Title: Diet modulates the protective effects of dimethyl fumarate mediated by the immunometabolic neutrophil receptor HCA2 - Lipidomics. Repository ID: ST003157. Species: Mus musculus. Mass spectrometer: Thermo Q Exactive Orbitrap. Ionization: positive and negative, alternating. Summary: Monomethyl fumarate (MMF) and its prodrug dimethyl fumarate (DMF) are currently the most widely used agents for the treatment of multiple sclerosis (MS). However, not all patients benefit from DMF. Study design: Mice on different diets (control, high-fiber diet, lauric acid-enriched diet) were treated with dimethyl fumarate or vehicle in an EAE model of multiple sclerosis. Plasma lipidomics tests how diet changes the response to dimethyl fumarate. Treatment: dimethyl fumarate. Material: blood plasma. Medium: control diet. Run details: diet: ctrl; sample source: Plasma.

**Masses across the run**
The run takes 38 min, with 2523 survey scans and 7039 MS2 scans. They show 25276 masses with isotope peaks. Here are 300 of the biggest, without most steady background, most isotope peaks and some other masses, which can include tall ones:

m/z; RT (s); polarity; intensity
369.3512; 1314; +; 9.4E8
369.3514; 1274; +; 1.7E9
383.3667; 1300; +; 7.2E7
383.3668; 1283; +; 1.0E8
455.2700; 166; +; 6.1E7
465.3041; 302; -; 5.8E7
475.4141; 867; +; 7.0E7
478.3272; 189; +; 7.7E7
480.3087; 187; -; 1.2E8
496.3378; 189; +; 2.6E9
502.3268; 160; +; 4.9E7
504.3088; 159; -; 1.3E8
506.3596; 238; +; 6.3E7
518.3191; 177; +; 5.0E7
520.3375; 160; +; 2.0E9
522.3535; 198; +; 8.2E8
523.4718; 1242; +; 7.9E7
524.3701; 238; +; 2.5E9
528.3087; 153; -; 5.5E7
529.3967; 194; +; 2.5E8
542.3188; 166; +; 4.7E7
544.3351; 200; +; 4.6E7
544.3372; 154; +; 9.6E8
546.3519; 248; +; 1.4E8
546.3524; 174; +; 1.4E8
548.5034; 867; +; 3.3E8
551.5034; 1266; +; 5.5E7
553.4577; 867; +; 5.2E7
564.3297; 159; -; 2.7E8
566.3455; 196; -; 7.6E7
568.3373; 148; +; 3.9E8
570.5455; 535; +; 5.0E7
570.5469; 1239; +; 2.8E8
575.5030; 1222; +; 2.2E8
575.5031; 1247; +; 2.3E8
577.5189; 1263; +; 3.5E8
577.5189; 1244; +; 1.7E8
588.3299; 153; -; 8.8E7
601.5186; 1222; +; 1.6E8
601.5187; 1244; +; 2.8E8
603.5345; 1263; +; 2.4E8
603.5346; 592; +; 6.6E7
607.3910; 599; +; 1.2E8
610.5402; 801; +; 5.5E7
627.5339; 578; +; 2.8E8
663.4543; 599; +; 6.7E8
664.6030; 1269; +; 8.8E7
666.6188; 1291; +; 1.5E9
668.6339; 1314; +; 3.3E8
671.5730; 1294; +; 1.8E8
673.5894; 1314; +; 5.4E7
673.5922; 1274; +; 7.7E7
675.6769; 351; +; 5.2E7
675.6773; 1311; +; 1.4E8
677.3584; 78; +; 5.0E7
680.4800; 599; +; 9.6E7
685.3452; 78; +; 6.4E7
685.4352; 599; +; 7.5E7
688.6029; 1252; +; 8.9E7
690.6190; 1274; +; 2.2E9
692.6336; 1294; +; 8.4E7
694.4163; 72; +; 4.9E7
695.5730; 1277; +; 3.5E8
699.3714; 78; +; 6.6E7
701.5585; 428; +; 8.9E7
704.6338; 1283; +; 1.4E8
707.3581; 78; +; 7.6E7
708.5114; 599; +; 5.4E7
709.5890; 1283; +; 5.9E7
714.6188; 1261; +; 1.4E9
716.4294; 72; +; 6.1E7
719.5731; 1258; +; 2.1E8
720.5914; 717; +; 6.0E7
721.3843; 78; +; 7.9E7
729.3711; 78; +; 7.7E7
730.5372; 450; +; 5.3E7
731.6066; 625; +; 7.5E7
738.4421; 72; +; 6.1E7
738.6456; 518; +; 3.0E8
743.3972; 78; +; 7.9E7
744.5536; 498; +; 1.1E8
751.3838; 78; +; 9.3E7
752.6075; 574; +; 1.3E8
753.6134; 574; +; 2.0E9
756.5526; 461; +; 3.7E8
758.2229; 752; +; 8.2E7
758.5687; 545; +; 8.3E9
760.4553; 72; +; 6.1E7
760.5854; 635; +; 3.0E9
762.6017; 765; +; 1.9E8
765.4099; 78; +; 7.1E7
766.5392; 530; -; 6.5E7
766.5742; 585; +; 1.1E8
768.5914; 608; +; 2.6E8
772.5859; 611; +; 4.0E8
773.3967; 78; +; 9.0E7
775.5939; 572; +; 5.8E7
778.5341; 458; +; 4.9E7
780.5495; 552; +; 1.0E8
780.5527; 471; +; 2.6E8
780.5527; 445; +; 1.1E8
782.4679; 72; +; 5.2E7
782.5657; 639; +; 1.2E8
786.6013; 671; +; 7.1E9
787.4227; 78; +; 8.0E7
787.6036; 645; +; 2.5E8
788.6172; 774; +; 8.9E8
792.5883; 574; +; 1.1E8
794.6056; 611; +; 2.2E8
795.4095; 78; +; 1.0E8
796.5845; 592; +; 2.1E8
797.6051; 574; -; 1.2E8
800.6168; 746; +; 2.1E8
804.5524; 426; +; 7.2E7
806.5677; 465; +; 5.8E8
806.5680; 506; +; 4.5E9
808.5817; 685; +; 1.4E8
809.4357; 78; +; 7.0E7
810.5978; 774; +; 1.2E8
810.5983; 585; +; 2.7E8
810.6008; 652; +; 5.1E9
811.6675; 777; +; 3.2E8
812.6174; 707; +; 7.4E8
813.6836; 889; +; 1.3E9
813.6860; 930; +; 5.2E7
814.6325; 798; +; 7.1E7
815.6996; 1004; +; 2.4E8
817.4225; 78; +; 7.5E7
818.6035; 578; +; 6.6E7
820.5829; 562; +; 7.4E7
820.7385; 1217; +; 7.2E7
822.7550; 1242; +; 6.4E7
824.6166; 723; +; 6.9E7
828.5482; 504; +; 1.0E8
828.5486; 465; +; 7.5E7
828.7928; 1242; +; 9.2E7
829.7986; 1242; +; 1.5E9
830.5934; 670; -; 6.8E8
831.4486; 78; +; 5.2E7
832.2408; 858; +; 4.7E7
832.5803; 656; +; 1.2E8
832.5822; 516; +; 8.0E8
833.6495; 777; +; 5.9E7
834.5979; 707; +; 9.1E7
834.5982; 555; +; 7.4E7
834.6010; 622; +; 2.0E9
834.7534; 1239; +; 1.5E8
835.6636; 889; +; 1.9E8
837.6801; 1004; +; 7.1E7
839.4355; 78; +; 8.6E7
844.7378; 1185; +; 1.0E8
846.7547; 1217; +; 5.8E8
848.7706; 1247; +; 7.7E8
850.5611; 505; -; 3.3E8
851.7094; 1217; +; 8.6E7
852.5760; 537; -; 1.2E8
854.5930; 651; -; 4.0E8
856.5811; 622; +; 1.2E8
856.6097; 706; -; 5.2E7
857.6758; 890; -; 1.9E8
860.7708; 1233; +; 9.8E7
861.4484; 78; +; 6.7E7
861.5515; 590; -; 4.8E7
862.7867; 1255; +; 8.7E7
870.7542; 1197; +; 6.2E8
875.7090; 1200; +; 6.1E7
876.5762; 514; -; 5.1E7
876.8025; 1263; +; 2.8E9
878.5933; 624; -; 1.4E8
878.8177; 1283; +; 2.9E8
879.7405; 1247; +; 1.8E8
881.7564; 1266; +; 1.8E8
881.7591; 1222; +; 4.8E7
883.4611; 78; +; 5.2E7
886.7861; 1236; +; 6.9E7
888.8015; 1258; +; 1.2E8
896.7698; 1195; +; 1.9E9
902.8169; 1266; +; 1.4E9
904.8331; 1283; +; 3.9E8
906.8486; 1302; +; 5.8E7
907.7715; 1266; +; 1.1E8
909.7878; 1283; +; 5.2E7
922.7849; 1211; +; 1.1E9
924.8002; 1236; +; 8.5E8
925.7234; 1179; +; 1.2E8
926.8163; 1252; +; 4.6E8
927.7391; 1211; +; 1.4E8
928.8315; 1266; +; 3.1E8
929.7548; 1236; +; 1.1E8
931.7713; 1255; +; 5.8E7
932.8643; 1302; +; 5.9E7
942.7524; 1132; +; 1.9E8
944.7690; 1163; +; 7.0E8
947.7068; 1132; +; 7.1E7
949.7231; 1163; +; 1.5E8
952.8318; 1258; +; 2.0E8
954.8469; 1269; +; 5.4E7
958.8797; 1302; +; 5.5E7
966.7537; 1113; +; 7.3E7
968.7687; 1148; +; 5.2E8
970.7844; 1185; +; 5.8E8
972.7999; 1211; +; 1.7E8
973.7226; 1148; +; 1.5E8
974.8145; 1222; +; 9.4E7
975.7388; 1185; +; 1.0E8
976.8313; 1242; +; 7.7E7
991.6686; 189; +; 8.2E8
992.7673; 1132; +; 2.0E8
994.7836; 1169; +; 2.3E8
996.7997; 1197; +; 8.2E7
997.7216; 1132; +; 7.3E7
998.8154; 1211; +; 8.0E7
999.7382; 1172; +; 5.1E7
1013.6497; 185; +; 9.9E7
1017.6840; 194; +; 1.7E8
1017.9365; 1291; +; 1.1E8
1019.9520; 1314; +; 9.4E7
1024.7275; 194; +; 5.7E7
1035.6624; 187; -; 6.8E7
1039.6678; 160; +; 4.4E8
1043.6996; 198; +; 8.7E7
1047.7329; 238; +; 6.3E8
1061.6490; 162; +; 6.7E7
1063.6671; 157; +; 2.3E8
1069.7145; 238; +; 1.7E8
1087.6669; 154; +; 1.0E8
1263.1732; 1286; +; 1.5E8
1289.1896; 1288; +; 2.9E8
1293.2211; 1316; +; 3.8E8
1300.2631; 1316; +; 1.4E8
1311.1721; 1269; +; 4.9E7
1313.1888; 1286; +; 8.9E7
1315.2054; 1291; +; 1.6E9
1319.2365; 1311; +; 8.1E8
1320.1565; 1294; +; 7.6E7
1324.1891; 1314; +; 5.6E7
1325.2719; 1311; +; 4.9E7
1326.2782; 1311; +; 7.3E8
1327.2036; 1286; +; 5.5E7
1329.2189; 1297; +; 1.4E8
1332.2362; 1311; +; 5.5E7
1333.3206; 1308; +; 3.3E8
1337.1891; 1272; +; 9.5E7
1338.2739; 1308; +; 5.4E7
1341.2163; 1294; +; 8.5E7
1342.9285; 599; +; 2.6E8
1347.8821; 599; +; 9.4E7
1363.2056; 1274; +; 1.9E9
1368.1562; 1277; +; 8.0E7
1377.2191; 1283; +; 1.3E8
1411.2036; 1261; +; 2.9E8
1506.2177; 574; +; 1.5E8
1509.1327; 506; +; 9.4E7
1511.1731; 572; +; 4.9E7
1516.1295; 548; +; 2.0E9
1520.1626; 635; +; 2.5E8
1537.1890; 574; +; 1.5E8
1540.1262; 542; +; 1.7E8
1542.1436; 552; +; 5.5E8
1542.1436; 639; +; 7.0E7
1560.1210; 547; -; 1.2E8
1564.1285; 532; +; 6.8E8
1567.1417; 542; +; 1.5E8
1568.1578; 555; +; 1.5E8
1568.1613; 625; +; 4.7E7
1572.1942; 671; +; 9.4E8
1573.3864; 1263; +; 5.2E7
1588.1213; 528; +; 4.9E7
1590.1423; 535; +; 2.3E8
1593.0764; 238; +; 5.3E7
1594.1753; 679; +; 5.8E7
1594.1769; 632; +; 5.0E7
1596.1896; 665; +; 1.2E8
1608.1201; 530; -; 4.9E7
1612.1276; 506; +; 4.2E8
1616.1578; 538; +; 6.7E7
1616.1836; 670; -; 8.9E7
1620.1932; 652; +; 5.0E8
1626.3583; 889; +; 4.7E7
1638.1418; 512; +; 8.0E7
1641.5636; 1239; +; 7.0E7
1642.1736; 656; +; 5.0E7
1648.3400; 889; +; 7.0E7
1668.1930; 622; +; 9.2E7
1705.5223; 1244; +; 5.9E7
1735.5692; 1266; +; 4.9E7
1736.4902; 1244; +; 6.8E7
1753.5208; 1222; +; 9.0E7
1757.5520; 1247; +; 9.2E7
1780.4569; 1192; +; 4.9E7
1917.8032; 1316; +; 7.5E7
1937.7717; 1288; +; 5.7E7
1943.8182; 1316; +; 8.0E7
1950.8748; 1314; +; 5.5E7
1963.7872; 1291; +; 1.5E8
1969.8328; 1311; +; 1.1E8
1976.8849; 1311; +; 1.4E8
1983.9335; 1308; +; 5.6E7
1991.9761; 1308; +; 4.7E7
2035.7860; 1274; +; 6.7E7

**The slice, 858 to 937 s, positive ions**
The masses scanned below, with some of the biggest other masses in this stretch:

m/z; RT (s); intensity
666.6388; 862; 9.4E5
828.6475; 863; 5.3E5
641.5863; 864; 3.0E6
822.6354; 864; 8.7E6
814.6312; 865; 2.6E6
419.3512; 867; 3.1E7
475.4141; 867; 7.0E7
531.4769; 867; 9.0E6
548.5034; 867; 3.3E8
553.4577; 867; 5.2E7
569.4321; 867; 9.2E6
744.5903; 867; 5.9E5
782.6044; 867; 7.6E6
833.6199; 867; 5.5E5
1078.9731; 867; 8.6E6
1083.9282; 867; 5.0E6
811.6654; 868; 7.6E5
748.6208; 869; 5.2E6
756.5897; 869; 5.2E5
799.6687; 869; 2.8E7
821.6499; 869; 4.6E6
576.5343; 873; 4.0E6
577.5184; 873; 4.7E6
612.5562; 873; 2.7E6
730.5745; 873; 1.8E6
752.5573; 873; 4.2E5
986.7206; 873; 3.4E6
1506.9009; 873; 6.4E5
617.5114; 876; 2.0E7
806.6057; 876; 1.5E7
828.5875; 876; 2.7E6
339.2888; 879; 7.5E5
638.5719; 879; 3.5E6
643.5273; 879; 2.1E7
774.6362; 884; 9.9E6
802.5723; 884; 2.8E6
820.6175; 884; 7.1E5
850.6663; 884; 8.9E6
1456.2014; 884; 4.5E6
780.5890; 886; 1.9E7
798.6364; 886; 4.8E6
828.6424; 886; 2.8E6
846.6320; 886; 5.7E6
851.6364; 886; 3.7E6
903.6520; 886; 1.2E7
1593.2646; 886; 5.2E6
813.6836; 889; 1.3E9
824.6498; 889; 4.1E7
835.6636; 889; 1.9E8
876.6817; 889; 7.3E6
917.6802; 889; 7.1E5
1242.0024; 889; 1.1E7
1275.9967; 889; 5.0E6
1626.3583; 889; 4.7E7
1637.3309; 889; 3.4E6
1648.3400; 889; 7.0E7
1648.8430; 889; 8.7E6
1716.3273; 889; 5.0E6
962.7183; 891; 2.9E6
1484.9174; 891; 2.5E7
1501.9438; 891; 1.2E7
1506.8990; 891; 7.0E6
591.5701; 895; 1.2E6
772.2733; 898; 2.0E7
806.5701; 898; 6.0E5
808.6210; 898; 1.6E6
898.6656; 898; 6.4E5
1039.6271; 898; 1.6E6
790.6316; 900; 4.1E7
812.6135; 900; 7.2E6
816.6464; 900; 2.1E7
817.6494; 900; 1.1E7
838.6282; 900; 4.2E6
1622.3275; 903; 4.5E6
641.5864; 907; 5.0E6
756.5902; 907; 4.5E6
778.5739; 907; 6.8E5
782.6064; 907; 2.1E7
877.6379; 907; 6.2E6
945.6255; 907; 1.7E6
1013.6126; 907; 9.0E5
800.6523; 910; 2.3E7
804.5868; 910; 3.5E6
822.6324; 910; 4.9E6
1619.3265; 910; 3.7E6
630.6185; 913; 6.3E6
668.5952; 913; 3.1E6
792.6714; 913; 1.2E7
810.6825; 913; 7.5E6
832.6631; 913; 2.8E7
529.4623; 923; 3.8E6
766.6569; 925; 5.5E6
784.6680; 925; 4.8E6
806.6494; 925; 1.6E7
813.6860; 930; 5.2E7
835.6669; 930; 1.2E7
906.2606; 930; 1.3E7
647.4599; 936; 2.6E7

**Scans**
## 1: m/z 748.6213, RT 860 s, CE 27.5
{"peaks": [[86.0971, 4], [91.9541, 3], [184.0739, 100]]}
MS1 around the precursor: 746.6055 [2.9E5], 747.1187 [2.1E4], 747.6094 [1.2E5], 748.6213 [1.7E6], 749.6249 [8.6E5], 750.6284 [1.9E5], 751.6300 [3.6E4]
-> ether phosphatidylcholine; PC O-34:0; C42H86NO7P; [M+H]+. Only the total of carbons and double bonds is known.
Fragment ions: m/z 184.0739 C5H15NO4P+

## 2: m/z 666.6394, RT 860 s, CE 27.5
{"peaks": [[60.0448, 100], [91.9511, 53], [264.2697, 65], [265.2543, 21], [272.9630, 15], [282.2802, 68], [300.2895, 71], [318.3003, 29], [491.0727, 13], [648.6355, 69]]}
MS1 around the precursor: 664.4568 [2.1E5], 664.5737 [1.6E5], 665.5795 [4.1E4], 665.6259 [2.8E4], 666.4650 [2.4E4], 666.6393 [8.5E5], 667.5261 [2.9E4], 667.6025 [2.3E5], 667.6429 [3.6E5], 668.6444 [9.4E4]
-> The ion is C42H84NO4+. Estimated probability 1.00. Likely class: Sphingolipids.
Fragment ions: m/z 60.0448 C2H6NO+; m/z 264.2697 C18H34N+; m/z 265.2543 C18H33O+; m/z 282.2802 C18H36NO+; m/z 300.2895 C18H38NO2+; m/z 318.3003 C18H40NO3+; m/z 648.6355 C42H82NO3+ (loss of H2O)

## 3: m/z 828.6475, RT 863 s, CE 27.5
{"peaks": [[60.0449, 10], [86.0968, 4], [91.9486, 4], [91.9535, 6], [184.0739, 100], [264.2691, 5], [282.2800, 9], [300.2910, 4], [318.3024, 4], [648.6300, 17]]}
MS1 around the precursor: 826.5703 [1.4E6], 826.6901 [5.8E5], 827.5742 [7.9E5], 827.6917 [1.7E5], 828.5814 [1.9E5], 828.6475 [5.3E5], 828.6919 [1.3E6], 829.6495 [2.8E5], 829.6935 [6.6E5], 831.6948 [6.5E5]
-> Ion C47H91NO8P+, likely [M+H]+ of C47H90NO8P; structure open. Estimated probability 0.96. Likely class: Glycerophospholipids.
Fragment ions: m/z 60.0449 C2H6NO+; m/z 86.0968 C5H12N+; m/z 184.0739 C5H15NO4P+; m/z 264.2691 C18H34N+; m/z 282.2800 C18H36NO+; m/z 318.3024 C18H40NO3+; m/z 648.6300 C42H82NO3+

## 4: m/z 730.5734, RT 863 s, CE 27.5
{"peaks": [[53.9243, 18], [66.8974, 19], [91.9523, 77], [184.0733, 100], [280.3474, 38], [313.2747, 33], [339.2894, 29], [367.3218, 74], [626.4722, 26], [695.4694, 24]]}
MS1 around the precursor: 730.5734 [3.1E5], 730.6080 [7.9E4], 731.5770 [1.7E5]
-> Ion formula probably C41H81NO7P+. Estimated probability 0.87. Likely class: Glycerophospholipids. A better scan would help confirm this.
Fragment ions: m/z 184.0733 C5H15NO4P+; m/z 313.2747 C19H37O3+; m/z 339.2894 C21H39O3+; m/z 367.3218 C23H43O3+; m/z 626.4722 C36H67O6P+•

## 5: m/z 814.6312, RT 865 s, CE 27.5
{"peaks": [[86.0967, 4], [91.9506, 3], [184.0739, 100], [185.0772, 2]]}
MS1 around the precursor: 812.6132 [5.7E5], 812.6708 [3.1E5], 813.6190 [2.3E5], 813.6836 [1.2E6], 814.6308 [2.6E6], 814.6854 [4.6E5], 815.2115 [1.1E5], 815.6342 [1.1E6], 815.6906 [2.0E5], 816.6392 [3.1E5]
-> Fragments are those of a phosphatidylcholine. Mass fits PC 38:2, C46H88NO8P, as [M+H]+.
Fragment ions: m/z 184.0739 C5H15NO4P+

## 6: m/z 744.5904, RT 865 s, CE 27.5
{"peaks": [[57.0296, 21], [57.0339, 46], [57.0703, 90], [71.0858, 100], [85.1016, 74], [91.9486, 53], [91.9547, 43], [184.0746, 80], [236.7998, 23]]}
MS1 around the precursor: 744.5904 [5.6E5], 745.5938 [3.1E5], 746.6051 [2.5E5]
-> ether phosphatidylcholine; PC O-34:2; C42H82NO7P; [M+H]+.
Fragment ions: m/z 57.0339 C3H5O+; m/z 57.0703 C4H9+; m/z 71.0858 C5H11+; m/z 85.1016 C6H13+; m/z 184.0746 C5H15NO4P+

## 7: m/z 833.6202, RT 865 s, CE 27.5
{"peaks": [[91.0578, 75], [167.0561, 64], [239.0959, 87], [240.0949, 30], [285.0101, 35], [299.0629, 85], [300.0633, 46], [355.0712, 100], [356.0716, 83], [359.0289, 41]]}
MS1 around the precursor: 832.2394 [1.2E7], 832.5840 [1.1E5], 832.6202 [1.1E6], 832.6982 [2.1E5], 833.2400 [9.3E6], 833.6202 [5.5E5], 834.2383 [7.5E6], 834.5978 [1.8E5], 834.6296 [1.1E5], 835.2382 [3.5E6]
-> Likely siloxane background ion. Estimated probability 0.95. The spectrum may be mixed.

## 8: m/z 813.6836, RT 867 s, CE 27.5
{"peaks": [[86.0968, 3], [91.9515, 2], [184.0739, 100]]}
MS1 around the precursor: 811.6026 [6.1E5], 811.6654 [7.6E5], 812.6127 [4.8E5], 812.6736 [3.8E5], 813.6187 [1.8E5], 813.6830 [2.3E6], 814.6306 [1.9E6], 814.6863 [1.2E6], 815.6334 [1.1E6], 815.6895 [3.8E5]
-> sphingomyelin; SM 42:2;O2; C47H93N2O6P; [M+H]+.
Fragment ions: m/z 184.0739 C5H15NO4P+

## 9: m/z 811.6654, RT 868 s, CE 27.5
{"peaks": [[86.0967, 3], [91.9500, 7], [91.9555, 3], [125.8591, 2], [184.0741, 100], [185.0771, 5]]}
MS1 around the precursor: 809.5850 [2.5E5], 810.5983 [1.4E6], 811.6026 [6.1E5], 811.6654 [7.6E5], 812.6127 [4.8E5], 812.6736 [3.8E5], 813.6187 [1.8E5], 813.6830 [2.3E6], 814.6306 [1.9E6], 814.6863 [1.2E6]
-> Fragments are those of a sphingomyelin. Mass fits SM 42:3;O2, C47H91N2O6P, as [M+H]+. Sum composition; the individual chains are not resolved.
Fragment ions: m/z 184.0741 C5H15NO4P+

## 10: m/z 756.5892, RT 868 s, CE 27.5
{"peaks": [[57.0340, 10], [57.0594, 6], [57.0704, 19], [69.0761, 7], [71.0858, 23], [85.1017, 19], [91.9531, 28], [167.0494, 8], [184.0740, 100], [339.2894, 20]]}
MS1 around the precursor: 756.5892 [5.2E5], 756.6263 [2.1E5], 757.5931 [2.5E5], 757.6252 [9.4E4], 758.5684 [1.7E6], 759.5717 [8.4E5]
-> The ion is C43H83NO7P+. Estimated probability 0.97. Likely class: Glycerophospholipids.
Fragment ions: m/z 57.0340 C3H5O+; m/z 57.0704 C4H9+; m/z 71.0858 C5H11+; m/z 85.1017 C6H13+; m/z 167.0494 C12H7O+; m/z 184.0740 C5H15NO4P+; m/z 339.2894 C21H39O3+

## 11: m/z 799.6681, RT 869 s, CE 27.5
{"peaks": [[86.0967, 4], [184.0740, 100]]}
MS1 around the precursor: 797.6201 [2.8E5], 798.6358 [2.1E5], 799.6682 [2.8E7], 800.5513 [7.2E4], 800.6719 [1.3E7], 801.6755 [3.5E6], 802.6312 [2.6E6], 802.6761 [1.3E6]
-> Lipid SM 41:2;O2 (C46H91N2O6P, [M+H]+); chains and positions are not fixed. Estimated probability 0.97.
Fragment ions: m/z 86.0967 C5H12N+; m/z 184.0740 C5H15NO4P+

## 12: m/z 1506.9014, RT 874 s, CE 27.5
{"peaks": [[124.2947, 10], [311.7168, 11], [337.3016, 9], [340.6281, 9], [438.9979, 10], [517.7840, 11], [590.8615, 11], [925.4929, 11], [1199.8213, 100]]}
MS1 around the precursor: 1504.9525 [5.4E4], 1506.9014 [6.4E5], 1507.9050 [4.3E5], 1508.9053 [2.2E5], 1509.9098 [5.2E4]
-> [M+Na]+ of C73H133N3O27; a weak lead is CCCCCCCCCCCCCC=CC(O)C(COC1OC(CO)C(OC2OC(CO)C(OC3OC(CO)C(O)C(O)C3NC(C)=O)C(OC3(C(=O)O)CC(O)C(NC(=O)CO)C(C(O)C(O)CO)O3)C2O)C(O)C1O)NC(=O)CCCCCCCCCCCCCCCCCCCCCCC or something close to it. This ion alone may not settle the call. Estimated probability 0.51.

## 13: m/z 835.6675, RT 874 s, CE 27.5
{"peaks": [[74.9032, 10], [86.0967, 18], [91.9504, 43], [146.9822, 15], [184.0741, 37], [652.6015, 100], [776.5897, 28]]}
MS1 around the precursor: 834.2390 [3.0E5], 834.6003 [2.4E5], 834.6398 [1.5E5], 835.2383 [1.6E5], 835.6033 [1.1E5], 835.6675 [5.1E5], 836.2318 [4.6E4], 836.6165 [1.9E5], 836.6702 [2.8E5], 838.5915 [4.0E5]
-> Elutes with scan 8, and together they fit one molecule, C47H93N2O6P, as [M+H]+ there and [M+Na]+ here. That would make the ion C47H93N2NaO6P+.
Fragment ions: m/z 86.0967 C5H12N+; m/z 146.9822 C2H5NaO4P+

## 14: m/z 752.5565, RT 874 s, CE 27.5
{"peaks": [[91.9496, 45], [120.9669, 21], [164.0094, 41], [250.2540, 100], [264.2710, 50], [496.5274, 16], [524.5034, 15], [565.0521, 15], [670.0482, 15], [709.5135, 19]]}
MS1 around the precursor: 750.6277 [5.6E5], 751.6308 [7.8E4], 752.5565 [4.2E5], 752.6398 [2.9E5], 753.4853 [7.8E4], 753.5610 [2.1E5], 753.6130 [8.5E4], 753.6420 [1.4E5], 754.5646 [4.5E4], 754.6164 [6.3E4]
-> Lipid PE O-36:2 (C41H80NO7P, [M+Na]+); chains and positions are not fixed. This ion alone may not settle the call. Estimated probability 0.91.
Fragment ions: m/z 164.0094 C2H8NNaO4P+; m/z 250.2540 C17H32N+; m/z 264.2710 C18H34N+; m/z 524.5034 C33H66NO3+; m/z 709.5135 C39H75NaO7P+ (loss of C2H5N)

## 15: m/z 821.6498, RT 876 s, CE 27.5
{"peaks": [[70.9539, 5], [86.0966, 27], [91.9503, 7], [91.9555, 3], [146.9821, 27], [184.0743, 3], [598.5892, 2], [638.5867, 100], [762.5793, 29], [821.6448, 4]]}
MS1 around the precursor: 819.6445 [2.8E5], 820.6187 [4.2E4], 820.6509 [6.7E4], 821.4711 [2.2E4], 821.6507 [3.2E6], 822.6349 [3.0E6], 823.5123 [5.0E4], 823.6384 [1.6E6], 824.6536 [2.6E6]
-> Comes out with scan 11, and the two masses fit one molecule, C46H91N2O6P, as [M+H]+ there and [M+Na]+ here. Lipid SM 41:2;O2 (C46H91N2O6P, [M+Na]+); chains and positions are not fixed. Estimated probability 0.97.
Fragment ions: m/z 86.0966 C5H12N+; m/z 146.9821 C2H5NaO4P+; m/z 762.5793 C43H82NNaO6P+ (loss of C3H9N); m/z 821.6448 precursor

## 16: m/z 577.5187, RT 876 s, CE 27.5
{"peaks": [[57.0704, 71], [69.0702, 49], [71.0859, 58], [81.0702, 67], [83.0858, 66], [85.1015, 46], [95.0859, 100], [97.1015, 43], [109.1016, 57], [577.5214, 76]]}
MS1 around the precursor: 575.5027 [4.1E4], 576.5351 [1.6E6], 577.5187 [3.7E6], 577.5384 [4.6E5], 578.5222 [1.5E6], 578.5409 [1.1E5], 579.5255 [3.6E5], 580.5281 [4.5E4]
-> Ion formula probably C37H69O4+.
Fragment ions: m/z 57.0704 C4H9+; m/z 69.0702 C5H9+; m/z 71.0859 C5H11+; m/z 81.0702 C6H9+; m/z 83.0858 C6H11+; m/z 85.1015 C6H13+; m/z 95.0859 C7H11+; m/z 97.1015 C7H13+; m/z 109.1016 C8H13+; m/z 577.5214 precursor

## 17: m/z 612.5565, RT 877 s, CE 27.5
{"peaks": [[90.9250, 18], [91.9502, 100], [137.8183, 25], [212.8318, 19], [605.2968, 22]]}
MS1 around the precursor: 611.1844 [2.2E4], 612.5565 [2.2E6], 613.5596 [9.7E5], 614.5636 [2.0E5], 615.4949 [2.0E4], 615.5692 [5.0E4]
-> The ion is C37H74NO5+. A better scan would help confirm this. Some main peaks are unassigned, so the spectrum may be mixed.

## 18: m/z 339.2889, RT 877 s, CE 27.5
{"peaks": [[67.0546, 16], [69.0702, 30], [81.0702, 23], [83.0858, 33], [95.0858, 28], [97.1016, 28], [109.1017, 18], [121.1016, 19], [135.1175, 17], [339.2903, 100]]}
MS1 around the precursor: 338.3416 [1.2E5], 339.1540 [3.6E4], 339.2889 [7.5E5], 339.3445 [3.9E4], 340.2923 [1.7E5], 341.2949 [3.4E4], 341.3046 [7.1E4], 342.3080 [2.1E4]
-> The ion is C21H39O3+. Possibly formed in the source. Estimated probability 1.00.
Fragment ions: m/z 67.0546 C5H7+; m/z 69.0702 C5H9+; m/z 81.0702 C6H9+; m/z 83.0858 C6H11+; m/z 95.0858 C7H11+; m/z 97.1016 C7H13+; m/z 109.1017 C8H13+; m/z 121.1016 C9H13+; m/z 135.1175 C10H15+; m/z 339.2903 precursor

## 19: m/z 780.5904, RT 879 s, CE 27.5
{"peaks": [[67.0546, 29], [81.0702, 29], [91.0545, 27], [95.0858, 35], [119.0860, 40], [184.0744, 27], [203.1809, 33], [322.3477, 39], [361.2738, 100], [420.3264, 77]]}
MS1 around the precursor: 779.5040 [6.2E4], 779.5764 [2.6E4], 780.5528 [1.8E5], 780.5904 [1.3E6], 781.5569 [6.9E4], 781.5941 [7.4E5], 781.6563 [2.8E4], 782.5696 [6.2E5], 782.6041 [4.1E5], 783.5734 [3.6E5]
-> The ion is C45H83NO7P+. Estimated probability 0.99. Likely class: Glycerophospholipids.
Fragment ions: m/z 67.0546 C5H7+; m/z 81.0702 C6H9+; m/z 91.0545 C7H7+; m/z 95.0858 C7H11+; m/z 119.0860 C9H11+; m/z 184.0744 C5H15NO4P+; m/z 203.1809 C15H23+; m/z 322.3477 C22H44N+; m/z 361.2738 C23H37O3+

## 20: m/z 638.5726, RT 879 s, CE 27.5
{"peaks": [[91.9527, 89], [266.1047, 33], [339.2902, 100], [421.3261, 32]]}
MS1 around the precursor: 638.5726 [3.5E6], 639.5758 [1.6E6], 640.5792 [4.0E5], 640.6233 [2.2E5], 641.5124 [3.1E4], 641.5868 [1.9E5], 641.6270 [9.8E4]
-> Ion C39H76NO5+, likely [M+NH4]+ of C39H72O5; structure open.

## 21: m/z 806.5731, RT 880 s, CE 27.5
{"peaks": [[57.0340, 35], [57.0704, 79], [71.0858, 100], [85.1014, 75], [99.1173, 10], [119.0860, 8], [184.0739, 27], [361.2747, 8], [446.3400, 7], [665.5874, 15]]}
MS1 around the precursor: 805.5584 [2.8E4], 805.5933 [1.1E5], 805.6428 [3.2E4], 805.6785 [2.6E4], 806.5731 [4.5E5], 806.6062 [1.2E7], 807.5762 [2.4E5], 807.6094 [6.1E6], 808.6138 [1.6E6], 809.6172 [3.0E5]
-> A weak lead: PC 38:6, C46H80NO8P, [M+H]+. Estimated probability 0.67. The spectrum may be mixed.
Fragment ions: m/z 57.0340 C3H5O+; m/z 57.0704 C4H9+; m/z 71.0858 C5H11+; m/z 85.1014 C6H13+; m/z 99.1173 C7H15+; m/z 119.0860 C9H11+; m/z 184.0739 C5H15NO4P+; m/z 361.2747 C23H37O3+; m/z 446.3400 C24H49NO4P+; m/z 665.5874 C45H77O3+

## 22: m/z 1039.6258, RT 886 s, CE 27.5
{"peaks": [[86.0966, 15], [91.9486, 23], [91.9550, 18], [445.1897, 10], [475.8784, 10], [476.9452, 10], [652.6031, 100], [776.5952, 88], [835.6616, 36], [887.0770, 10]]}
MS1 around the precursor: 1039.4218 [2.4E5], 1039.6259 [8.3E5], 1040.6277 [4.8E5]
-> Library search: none. Formula: undetermined. Small ions: 86.0966 C5H12N+. Commonly read as 86.0966 (leucine or isoleucine immonium), though other structures fit.

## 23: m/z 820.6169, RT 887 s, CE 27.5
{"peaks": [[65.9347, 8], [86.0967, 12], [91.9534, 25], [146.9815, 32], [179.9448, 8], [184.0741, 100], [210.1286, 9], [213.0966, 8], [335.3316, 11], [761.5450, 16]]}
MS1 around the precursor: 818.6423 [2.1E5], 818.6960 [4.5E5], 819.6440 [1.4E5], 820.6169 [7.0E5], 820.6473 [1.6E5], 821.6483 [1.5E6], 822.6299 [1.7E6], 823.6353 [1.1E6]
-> Ion C48H87NO7P+, likely [M+H]+ of C48H86NO7P; structure open. Estimated probability 0.80. Likely class: Glycerophospholipids.
Fragment ions: m/z 86.0967 C5H12N+; m/z 184.0741 C5H15NO4P+; m/z 210.1286 C15H16N+; m/z 335.3316 C23H43O+

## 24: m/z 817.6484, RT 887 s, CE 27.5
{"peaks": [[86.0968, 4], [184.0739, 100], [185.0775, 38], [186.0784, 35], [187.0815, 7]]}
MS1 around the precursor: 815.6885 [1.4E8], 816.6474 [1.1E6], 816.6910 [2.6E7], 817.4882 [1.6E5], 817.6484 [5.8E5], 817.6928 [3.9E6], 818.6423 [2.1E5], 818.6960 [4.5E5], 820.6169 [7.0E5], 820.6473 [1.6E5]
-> Lipid PC 38:1 (C46H90NO8P, [M+H]+); chains and positions are not fixed. The selected precursor is its M+1 isotope peak. Estimated probability 0.92. The spectrum may be mixed.

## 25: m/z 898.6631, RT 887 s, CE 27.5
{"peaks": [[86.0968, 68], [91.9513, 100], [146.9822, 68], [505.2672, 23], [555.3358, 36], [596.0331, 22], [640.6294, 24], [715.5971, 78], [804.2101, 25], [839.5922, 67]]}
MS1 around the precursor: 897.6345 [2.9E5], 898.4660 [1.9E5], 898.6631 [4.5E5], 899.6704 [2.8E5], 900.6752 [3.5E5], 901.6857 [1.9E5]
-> Ion formula probably C52H94NNaO7P+. Estimated probability 0.86. Likely class: Glycerophospholipids. A better scan would help confirm this.
Fragment ions: m/z 86.0968 C5H12N+; m/z 146.9822 C2H5NaO4P+; m/z 505.2672 C26H43NaO6P+; m/z 555.3358 C29H50NO7P+•; m/z 839.5922 C49H85NaO7P+ (loss of C3H9N)

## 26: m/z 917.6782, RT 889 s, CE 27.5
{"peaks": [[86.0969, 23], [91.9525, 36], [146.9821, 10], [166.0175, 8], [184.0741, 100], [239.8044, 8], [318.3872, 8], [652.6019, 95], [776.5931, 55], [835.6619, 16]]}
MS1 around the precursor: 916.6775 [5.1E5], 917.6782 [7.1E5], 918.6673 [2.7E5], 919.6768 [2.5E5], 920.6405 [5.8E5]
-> Ion formula probably C54H95NO8P+. The selected precursor is its M+1 isotope peak. Estimated probability 0.61.

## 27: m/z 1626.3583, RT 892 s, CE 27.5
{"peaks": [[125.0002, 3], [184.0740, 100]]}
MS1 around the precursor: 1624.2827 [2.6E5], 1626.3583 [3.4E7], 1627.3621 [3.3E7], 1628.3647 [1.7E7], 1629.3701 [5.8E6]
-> This mass peaks at the same time as that of scan 8, and the two masses fit one molecule, C47H93N2O6P, as [M+H]+ there and [2M+H]+ here. Lipid SM 42:2;O2 (C47H93N2O6P, [2M+H]+); chains and positions are not fixed. This ion alone may not settle the call. Estimated probability 0.93.
Fragment ions: m/z 184.0740 C5H15NO4P+

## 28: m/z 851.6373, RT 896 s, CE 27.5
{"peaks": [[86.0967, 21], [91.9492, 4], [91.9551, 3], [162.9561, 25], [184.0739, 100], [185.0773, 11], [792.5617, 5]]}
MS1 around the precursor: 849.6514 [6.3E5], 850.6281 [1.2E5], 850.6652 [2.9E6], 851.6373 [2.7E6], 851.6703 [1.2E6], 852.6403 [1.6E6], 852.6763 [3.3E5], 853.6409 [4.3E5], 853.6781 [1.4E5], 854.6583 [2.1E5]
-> This mass peaks at the same time as that of scan 8, and together they fit one molecule, C47H93N2O6P, as [M+H]+ there and [M+K]+ here. Likely the lipid SM 42:2;O2 (C47H93N2O6P, [M+K]+). This ion alone may not settle the call. Estimated probability 0.89.
Fragment ions: m/z 86.0967 C5H12N+; m/z 162.9561 C2H5KO4P+

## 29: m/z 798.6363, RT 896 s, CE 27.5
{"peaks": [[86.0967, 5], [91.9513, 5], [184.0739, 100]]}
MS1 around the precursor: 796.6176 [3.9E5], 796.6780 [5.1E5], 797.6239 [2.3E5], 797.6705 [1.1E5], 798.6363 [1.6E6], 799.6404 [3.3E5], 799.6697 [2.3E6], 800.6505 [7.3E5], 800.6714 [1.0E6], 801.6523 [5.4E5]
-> [M+H]+ of PC O-38:3, C46H88NO7P (rule-based lipid annotation). Sum composition; the individual chains are not resolved.
Fragment ions: m/z 86.0967 C5H12N+; m/z 184.0739 C5H15NO4P+

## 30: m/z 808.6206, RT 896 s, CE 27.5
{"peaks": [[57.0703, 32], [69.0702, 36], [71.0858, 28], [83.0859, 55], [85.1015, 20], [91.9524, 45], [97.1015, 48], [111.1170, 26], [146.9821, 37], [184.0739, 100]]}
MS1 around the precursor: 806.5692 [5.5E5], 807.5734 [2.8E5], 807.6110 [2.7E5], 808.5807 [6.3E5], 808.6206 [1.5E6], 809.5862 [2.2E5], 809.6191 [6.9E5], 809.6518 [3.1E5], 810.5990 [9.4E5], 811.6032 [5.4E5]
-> Ion formula probably C47H87NO7P+. This spectrum alone may not be enough to confirm it. Estimated probability 0.63.
Fragment ions: m/z 57.0703 C4H9+; m/z 69.0702 C5H9+; m/z 71.0858 C5H11+; m/z 83.0859 C6H11+; m/z 85.1015 C6H13+; m/z 97.1015 C7H13+; m/z 111.1170 C8H15+; m/z 184.0739 C5H15NO4P+

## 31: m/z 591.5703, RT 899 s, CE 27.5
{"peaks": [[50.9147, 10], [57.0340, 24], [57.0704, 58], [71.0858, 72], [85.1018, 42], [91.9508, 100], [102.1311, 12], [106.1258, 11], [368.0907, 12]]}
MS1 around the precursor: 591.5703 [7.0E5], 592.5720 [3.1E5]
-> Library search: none. Formula: undetermined. Small ions: 85.1018 C6H13+, 71.0858 C5H11+, 57.0704 C4H9+, 57.0340 C3H5O+.

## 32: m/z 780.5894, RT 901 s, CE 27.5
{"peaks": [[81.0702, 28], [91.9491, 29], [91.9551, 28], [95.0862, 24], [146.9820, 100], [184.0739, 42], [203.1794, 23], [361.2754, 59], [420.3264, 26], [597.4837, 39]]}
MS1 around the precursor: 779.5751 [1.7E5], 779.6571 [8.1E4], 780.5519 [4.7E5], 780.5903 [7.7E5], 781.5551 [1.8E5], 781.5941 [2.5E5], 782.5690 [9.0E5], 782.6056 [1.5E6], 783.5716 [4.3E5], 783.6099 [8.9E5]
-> Ion formula probably C45H83NO7P+. This spectrum alone may not be enough to confirm it. Estimated probability 0.73.
Fragment ions: m/z 81.0702 C6H9+; m/z 95.0862 C7H11+; m/z 184.0739 C5H15NO4P+; m/z 203.1794 C15H23+; m/z 361.2754 C23H37O3+; m/z 597.4837 C32H70O7P+

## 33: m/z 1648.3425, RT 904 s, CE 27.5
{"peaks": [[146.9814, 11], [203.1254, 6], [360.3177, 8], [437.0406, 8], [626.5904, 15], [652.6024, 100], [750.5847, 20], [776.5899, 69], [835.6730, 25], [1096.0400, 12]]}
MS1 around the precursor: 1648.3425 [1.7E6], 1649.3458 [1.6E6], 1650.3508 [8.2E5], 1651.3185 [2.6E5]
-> This mass peaks at the same time as that of scan 8, and together they fit one molecule, C47H93N2O6P, as [M+H]+ there and [2M+Na]+ here. That would make the ion C94H186N4NaO12P2+.

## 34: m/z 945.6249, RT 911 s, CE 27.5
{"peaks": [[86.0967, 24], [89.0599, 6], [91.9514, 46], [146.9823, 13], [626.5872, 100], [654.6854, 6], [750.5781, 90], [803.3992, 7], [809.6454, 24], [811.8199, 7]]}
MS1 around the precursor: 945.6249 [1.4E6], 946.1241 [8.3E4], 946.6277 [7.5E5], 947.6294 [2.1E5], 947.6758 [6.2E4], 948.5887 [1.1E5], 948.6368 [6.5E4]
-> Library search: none. Formula: undetermined. Small ions: 89.0599 C4H9O2+, 86.0967 C5H12N+. Commonly read as 86.0967 (leucine or isoleucine immonium), though other structures fit.

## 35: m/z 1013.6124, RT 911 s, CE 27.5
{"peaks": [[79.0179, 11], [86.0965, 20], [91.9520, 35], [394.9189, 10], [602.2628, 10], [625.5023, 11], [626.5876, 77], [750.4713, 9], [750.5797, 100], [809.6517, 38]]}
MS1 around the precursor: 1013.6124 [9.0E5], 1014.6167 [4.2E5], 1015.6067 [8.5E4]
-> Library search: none. Formula: undetermined. Small ions: 86.0965 C5H12N+, 79.0179 C5H3O+. Commonly read as 86.0965 (leucine or isoleucine immonium), though other structures fit.

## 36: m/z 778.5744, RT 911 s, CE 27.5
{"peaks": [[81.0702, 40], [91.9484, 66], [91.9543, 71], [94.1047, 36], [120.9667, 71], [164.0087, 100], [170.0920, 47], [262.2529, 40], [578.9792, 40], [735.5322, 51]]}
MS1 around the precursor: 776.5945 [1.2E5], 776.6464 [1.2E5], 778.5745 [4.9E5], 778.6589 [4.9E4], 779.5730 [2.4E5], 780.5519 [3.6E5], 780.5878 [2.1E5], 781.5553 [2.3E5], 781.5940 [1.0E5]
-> Ion formula probably C43H82NNaO7P+. This ion alone may not settle the call. Some main peaks are unassigned, so the spectrum may be mixed.

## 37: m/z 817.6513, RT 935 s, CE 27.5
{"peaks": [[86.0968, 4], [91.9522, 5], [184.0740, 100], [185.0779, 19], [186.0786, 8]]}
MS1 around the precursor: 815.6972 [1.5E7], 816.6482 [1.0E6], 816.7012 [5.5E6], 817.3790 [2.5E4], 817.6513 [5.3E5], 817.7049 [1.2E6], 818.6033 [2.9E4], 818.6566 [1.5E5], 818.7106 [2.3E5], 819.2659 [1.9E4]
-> Lipid PC 38:1 (C46H90NO8P, [M+H]+); chains and positions are not fixed. The selected precursor is its M+1 isotope peak. Estimated probability 0.93. The spectrum may be mixed.

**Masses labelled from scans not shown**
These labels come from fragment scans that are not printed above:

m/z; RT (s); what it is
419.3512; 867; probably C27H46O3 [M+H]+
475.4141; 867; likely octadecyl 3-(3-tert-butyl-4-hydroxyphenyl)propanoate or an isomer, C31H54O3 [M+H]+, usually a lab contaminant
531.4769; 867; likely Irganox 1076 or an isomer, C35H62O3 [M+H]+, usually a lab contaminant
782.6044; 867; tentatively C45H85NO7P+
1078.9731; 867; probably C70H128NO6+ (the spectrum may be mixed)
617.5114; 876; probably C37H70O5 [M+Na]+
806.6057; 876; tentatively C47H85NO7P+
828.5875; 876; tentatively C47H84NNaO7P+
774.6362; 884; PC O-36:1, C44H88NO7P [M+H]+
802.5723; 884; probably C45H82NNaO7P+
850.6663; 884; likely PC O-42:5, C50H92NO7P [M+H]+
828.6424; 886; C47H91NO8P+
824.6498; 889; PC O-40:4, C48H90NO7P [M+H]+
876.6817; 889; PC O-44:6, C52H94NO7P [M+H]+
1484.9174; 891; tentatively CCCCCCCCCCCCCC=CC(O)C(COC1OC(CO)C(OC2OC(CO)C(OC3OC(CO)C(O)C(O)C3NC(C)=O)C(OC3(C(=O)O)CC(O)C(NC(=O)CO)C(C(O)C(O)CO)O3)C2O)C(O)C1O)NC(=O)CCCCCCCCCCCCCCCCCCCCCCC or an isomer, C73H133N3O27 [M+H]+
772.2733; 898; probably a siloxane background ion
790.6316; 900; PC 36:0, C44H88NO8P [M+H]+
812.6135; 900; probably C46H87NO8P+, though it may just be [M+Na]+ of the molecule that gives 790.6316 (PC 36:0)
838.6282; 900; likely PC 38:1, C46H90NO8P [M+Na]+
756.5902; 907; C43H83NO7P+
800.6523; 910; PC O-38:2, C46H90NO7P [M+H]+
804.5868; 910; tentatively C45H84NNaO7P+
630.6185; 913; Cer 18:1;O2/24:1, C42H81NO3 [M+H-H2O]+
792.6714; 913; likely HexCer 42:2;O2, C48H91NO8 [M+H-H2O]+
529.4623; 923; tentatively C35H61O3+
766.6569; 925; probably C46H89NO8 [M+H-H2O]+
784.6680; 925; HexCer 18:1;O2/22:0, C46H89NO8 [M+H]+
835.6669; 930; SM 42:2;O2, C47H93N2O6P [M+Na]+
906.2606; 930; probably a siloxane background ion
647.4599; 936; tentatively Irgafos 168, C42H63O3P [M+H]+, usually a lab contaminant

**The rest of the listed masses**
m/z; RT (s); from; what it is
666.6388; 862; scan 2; C42H84NO4+
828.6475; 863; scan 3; probably C47H90NO8P [M+H]+
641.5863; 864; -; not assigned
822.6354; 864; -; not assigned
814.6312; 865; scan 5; PC 38:2, C46H88NO8P [M+H]+
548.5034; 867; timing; probably [M+NH4]+ of the molecule that gives 531.4769 (likely Irganox 1076 or an isomer), usually a lab contaminant
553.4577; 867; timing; probably [M+Na]+ of the molecule that gives 531.4769 (likely Irganox 1076 or an isomer), usually a lab contaminant
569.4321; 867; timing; probably [M+K]+ of the molecule that gives 531.4769 (likely Irganox 1076 or an isomer), usually a lab contaminant
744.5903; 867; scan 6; PC O-34:2, C42H82NO7P [M+H]+
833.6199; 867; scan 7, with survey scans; probably an isotope peak of 832.6200
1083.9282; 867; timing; probably [2M+Na]+ of the molecule that gives 531.4769 (likely Irganox 1076 or an isomer), usually a lab contaminant
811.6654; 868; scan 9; SM 42:3;O2, C47H91N2O6P [M+H]+
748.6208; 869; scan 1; PC O-34:0, C42H86NO7P [M+H]+
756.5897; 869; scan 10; C43H83NO7P+
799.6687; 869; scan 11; SM 41:2;O2, C46H91N2O6P [M+H]+
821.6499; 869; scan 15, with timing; probably [M+Na]+ of the molecule that gives 799.6687 (SM 41:2;O2)
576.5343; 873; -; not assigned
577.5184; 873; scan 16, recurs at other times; tentatively C37H69O4+ (perhaps background, or a peak's tail)
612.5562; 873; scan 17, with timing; probably [M+NH4]+ of the molecule that gives 617.5114 (C37H70O5)
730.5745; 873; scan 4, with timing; probably [M+H]+ of the molecule that gives 752.5573 (likely PE O-36:2)
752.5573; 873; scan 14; likely PE O-36:2, C41H80NO7P [M+Na]+
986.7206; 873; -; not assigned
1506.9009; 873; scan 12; tentatively CCCCCCCCCCCCCC=CC(O)C(COC1OC(CO)C(OC2OC(CO)C(OC3OC(CO)C(O)C(O)C3NC(C)=O)C(OC3(C(=O)O)CC(O)C(NC(=O)CO)C(C(O)C(O)CO)O3)C2O)C(O)C1O)NC(=O)CCCCCCCCCCCCCCCCCCCCCCC or an isomer, C73H133N3O27 [M+Na]+
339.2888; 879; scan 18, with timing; C21H39O3+, probably an in-source fragment of the molecule that gives 638.5719 (C39H72O5)
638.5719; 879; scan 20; probably C39H72O5 [M+NH4]+
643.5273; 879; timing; probably [M+Na]+ of the molecule that gives 638.5719 (C39H72O5)
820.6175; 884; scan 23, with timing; probably C48H86NO7P [M+H]+, though it may just be [M+Na]+ of the molecule that gives 798.6364 (PC O-38:3)
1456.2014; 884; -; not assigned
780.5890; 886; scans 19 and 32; C45H83NO7P+
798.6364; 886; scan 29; PC O-38:3, C46H88NO7P [M+H]+
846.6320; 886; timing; probably [M+Na]+ of the molecule that gives 824.6498 (PC O-40:4)
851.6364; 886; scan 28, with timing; probably [M+K]+ of the molecule that gives 813.6836 (SM 42:2;O2)
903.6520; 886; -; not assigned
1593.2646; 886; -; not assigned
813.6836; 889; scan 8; SM 42:2;O2, C47H93N2O6P [M+H]+
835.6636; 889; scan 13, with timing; probably [M+Na]+ of the molecule that gives 813.6836 (SM 42:2;O2)
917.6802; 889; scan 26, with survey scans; probably an isotope peak of 916.6781
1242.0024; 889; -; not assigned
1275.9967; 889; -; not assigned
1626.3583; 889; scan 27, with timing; probably [2M+H]+ of the molecule that gives 813.6836 (SM 42:2;O2)
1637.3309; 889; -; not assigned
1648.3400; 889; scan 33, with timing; probably [2M+Na]+ of the molecule that gives 813.6836 (SM 42:2;O2)
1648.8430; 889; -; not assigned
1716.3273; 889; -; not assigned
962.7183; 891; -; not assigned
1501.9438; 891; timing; probably [M+NH4]+ of the molecule that gives 1484.9174 (C73H133N3O27)
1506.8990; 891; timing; probably [M+Na]+ of the molecule that gives 1484.9174 (C73H133N3O27)
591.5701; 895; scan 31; not assigned
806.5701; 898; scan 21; tentatively PC 38:6, C46H80NO8P [M+H]+ (the spectrum may be mixed)
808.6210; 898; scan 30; tentatively C47H87NO7P+
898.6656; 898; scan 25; tentatively C52H94NNaO7P+
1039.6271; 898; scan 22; not assigned
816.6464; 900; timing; probably [M+H]+ of the molecule that gives 838.6282 (likely PC 38:1)
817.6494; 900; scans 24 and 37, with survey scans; probably an isotope peak of 816.6464
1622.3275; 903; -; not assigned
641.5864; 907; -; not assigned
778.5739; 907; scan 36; tentatively C43H82NNaO7P+ (the spectrum may be mixed)
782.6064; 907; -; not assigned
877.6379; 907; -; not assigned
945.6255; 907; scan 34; not assigned
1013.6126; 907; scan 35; not assigned
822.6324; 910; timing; probably [M+Na]+ of the molecule that gives 800.6523 (PC O-38:2)
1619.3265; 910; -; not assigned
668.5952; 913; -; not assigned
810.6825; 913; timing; probably [M+H]+ of the molecule that gives 792.6714 (likely HexCer 42:2;O2)
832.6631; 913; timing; probably [M+Na]+ of the molecule that gives 792.6714 (likely HexCer 42:2;O2)
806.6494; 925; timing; probably [M+Na]+ of the molecule that gives 784.6680 (HexCer 18:1;O2/22:0)
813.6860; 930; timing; probably [M+H]+ of the molecule that gives 835.6669 (SM 42:2;O2)

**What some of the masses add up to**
- At 867 s, 5 masses probably come from one molecule, likely Irganox 1076 or an isomer (C35H62O3), usually a lab contaminant: 531.4769 [M+H]+, 553.4577 [M+Na]+, 548.5034 [M+NH4]+, 569.4321 [M+K]+ and 1083.9282 [2M+Na]+.
- At 869 s, 2 masses probably come from one molecule, SM 41:2;O2 (C46H91N2O6P): 799.6687 [M+H]+ and 821.6499 [M+Na]+.
- At 873 s, 2 masses probably come from one molecule, likely PE O-36:2 (C41H80NO7P): 752.5573 [M+Na]+ and 730.5745 [M+H]+.
- At 876 s, 2 masses probably come from one molecule, C37H70O5: 617.5114 [M+Na]+ and 612.5562 [M+NH4]+.
- At 879 s, 3 masses probably come from one molecule, C39H72O5: 638.5719 [M+NH4]+, 643.5273 [M+Na]+ and 339.2888 fragment.
- At 889 s, 5 masses probably come from one molecule, SM 42:2;O2 (C47H93N2O6P): 813.6836 [M+H]+, 835.6636 [M+Na]+, 851.6364 [M+K]+, 1626.3583 [2M+H]+ and 1648.3400 [2M+Na]+.
- At 889 s, 2 masses probably come from one molecule, PC O-40:4 (C48H90NO7P): 824.6498 [M+H]+ and 846.6320 [M+Na]+.
- At 891 s, 3 masses probably come from one molecule, tentatively CCCCCCCCCCCCCC=CC(O)C(COC1OC(CO)C(OC2OC(CO)C(OC3OC(CO)C(O)C(O)C3NC(C)=O)C(OC3(C(=O)O)CC(O)C(NC(=O)CO)C(C(O)C(O)CO)O3)C2O)C(O)C1O)NC(=O)CCCCCCCCCCCCCCCCCCCCCCC or an isomer (C73H133N3O27): 1484.9174 [M+H]+, 1506.8990 [M+Na]+ and 1501.9438 [M+NH4]+.
- At 900 s, 2 masses probably come from one molecule, likely PC 38:1 (C46H90NO8P): 838.6282 [M+Na]+ and 816.6464 [M+H]+.
- At 910 s, 2 masses probably come from one molecule, PC O-38:2 (C46H90NO7P): 800.6523 [M+H]+ and 822.6324 [M+Na]+.
- At 913 s, 3 masses probably come from one molecule, likely HexCer 42:2;O2 (C48H91NO8): 792.6714 [M+H-H2O]+, 810.6825 [M+H]+ and 832.6631 [M+Na]+.
- At 925 s, 2 masses probably come from one molecule, HexCer 18:1;O2/22:0 (C46H89NO8): 784.6680 [M+H]+ and 806.6494 [M+Na]+.
- At 930 s, 2 masses probably come from one molecule, SM 42:2;O2 (C47H93N2O6P): 835.6669 [M+Na]+ and 813.6860 [M+H]+.